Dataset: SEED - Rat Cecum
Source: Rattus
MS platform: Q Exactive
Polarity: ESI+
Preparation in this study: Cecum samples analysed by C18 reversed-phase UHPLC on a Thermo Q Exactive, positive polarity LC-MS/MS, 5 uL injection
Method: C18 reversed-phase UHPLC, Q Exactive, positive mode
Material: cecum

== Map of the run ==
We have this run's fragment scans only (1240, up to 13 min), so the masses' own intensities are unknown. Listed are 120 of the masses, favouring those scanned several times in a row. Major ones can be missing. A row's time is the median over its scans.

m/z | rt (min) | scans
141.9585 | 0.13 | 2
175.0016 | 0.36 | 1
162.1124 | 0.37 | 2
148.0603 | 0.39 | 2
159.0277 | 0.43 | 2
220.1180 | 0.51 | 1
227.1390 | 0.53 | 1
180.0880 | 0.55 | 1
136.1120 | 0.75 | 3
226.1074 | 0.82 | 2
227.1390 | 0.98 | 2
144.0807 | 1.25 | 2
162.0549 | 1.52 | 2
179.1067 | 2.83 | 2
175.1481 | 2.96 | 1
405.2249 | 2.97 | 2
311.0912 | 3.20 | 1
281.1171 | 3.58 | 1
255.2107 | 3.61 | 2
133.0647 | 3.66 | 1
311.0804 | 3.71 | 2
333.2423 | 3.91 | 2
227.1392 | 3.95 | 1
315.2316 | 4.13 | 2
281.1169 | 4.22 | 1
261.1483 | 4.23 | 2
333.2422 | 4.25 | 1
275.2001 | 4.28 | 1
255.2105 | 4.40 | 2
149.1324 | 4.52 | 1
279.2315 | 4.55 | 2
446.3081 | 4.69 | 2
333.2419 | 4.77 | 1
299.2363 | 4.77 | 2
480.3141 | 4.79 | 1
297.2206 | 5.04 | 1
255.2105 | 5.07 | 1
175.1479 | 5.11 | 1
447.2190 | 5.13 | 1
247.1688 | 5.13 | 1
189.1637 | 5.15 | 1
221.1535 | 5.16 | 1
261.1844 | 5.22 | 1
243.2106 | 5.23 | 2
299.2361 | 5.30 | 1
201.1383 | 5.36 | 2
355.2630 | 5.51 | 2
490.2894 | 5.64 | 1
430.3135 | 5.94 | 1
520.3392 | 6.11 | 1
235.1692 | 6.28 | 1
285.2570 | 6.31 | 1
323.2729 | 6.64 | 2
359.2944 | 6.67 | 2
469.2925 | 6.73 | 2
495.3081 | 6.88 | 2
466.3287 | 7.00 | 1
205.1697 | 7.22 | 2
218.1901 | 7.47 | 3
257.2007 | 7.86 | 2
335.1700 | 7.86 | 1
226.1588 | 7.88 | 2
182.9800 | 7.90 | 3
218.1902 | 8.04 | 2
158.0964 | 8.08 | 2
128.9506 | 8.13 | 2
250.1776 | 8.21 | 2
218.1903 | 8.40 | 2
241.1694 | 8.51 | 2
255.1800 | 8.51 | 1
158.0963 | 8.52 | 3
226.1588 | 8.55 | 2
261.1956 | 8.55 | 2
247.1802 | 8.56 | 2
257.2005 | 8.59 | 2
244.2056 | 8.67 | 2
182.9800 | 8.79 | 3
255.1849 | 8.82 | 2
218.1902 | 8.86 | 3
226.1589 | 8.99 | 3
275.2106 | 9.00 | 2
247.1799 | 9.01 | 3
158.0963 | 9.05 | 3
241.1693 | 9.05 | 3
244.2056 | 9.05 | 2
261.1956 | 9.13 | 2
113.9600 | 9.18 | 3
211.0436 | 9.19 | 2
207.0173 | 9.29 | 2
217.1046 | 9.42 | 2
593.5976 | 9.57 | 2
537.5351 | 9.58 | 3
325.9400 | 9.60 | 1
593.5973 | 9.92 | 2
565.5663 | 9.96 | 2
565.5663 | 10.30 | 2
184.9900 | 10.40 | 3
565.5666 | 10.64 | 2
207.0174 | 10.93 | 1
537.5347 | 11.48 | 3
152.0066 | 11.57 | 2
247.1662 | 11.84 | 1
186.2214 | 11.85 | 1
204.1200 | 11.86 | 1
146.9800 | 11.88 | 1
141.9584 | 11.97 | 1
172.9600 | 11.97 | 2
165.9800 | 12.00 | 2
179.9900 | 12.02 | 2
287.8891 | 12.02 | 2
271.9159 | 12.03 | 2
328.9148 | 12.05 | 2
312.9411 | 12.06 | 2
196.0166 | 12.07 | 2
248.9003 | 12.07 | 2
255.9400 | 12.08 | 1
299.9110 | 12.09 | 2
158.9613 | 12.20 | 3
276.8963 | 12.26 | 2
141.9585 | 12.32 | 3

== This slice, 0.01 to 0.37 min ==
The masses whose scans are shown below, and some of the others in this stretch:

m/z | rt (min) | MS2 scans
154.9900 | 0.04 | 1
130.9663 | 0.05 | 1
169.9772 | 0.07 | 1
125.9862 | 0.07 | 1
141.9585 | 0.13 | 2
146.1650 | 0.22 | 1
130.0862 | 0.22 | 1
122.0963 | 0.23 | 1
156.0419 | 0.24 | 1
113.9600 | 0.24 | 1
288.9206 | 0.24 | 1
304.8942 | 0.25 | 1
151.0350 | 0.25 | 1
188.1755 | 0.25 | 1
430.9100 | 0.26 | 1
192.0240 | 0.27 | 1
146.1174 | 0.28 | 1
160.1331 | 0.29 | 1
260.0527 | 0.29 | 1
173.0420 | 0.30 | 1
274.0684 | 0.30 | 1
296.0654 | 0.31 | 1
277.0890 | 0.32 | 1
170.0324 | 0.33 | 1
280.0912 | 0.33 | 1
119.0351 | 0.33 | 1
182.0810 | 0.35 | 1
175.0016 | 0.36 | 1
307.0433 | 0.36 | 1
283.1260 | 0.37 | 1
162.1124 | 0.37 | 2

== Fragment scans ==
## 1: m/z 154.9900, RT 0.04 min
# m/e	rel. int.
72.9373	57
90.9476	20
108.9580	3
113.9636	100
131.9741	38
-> Likely inorganic or metal-containing ion. Confidence 0.80.

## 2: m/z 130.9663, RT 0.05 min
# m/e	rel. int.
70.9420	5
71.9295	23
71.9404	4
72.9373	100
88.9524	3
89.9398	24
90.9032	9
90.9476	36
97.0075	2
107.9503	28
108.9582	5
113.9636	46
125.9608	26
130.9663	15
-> Likely inorganic or metal-containing ion. Confidence 0.80.

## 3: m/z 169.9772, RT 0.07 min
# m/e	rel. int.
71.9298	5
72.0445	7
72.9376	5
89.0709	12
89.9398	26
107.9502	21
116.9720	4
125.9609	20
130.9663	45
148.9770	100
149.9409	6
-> Likely inorganic or metal-containing ion. Confidence 0.80.

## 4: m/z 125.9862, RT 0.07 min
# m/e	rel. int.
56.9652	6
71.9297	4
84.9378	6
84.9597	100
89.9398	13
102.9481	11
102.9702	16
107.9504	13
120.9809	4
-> Likely inorganic or metal-containing ion. Confidence 0.80.

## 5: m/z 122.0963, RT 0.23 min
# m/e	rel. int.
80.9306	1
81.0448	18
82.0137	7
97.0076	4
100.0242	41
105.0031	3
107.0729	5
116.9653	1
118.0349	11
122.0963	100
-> C8H12N+; most likely C8H11N as [M+H]+. No structure assigned.

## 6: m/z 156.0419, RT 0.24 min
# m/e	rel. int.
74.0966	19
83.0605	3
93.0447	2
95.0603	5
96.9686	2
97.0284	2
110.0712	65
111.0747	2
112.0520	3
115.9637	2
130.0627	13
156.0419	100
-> Likely inorganic or metal-containing ion. This scan alone may not settle the call. Confidence 0.78.

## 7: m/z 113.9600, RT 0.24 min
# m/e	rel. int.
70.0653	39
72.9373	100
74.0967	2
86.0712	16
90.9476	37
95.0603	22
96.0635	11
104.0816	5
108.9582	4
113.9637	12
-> Likely inorganic or metal-containing ion. This scan alone may not settle the call. Confidence 0.78.

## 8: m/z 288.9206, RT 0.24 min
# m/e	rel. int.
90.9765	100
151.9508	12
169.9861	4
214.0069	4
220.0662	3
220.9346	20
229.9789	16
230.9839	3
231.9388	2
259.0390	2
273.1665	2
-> Likely inorganic or metal-containing ion. Confidence 0.80.

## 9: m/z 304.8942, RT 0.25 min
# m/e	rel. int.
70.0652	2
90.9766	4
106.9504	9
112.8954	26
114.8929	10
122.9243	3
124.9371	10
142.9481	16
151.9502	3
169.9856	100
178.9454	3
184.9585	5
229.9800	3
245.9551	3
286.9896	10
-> Likely inorganic or metal-containing ion. Confidence 0.80.

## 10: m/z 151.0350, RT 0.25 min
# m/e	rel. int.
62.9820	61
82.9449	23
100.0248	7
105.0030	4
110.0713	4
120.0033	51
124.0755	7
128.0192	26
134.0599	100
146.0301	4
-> Likely magnesium adduct ion: MgC5H7N2O2+. Confidence 0.65.

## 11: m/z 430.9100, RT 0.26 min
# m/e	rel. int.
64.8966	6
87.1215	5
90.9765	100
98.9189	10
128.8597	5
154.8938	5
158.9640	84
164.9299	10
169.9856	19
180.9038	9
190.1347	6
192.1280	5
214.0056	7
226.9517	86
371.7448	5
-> Likely salt cluster ion. Confidence 0.80.

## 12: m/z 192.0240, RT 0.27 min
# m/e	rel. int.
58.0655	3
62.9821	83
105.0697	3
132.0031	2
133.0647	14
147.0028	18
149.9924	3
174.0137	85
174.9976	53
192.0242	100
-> Precursor loses NH3 to 174.9976, H2O to 174.0137, CH3NO to 147.0028, C5H7NO3 to 62.9821.

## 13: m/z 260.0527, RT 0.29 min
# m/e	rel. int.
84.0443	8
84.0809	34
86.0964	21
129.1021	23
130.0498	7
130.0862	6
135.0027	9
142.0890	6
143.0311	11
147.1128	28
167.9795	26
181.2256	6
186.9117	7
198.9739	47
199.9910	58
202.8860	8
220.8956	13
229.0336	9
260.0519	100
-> Tentative composition C11H11NNaO5+. This ion alone may not settle the call.

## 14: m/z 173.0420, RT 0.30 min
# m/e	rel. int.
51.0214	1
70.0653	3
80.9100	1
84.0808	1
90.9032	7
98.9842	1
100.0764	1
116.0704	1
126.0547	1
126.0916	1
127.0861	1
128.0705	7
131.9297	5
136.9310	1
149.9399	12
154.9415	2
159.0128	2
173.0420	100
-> Not annotated.

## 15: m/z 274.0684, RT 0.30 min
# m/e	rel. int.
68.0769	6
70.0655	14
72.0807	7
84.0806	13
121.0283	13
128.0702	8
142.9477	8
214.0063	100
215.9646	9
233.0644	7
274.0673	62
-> Tentative composition C9H17KNO6+. This ion alone may not settle the call.

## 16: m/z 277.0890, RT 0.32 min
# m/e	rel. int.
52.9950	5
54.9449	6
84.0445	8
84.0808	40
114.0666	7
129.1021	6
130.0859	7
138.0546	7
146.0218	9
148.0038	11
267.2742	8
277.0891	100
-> Fragments with one fitting formula: 138.0546 C7H8NO2+, 130.0859 C6H12NO2+, 129.1021 C6H13N2O+, 84.0808 C5H10N+, 84.0445 C4H6NO+. Possible markers: 84.0808 (lysine or pipecolate immonium), 84.0445 (glutamate or glutamine fragment).

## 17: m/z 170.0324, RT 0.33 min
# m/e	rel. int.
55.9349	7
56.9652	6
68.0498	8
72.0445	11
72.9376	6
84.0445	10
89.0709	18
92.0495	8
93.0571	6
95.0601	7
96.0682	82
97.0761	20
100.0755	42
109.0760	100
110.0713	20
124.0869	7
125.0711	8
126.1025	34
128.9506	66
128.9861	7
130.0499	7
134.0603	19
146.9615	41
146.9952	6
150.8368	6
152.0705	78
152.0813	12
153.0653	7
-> Likely inorganic or metal-containing ion. This scan alone may not settle the call. Confidence 0.78.

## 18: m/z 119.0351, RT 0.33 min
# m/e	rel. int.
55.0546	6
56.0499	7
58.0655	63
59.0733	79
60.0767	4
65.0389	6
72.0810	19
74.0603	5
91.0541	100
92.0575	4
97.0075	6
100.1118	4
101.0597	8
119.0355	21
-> The ion is C5H3N4+. This ion alone may not settle the call.

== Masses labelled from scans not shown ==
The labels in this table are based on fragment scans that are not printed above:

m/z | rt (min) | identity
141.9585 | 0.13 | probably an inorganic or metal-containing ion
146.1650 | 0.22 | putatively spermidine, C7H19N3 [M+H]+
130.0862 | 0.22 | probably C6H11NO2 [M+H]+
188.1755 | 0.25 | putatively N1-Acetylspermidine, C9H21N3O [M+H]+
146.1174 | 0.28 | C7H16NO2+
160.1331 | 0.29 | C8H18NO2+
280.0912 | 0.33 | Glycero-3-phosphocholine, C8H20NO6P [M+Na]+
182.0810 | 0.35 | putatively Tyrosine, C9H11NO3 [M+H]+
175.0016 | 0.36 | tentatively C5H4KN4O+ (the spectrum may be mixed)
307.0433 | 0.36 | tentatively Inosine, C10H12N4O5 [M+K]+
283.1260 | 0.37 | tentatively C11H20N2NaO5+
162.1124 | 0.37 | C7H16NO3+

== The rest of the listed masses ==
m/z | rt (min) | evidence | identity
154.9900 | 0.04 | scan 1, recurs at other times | probably an inorganic or metal-containing ion (perhaps background, or a peak's tail)
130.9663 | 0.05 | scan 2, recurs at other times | probably an inorganic or metal-containing ion (perhaps background, or a peak's tail)
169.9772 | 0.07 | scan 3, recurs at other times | probably an inorganic or metal-containing ion (perhaps background, or a peak's tail)
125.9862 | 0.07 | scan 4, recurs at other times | probably an inorganic or metal-containing ion (perhaps background, or a peak's tail)
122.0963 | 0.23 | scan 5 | probably C8H11N [M+H]+
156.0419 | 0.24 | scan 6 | probably an inorganic or metal-containing ion
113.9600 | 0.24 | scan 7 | probably an inorganic or metal-containing ion
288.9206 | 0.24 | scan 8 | probably an inorganic or metal-containing ion
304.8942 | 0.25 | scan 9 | probably an inorganic or metal-containing ion
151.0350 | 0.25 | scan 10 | probably a magnesium adduct ion
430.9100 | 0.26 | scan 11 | probably a salt cluster ion
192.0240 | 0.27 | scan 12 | unassigned
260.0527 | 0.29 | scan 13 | tentatively C11H11NNaO5+
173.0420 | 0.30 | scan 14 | unassigned
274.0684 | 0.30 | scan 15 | tentatively C9H17KNO6+
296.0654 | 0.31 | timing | probably [M+K]+ of the molecule that gives 280.0912 (Glycero-3-phosphocholine)
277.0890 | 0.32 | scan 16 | unassigned
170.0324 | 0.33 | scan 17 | probably an inorganic or metal-containing ion
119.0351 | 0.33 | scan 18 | probably C5H3N4+

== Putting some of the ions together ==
- At 0.33 min, 2 masses probably come from one molecule, Glycero-3-phosphocholine (C8H20NO6P): 280.0912 [M+Na]+ and 296.0654 [M+K]+.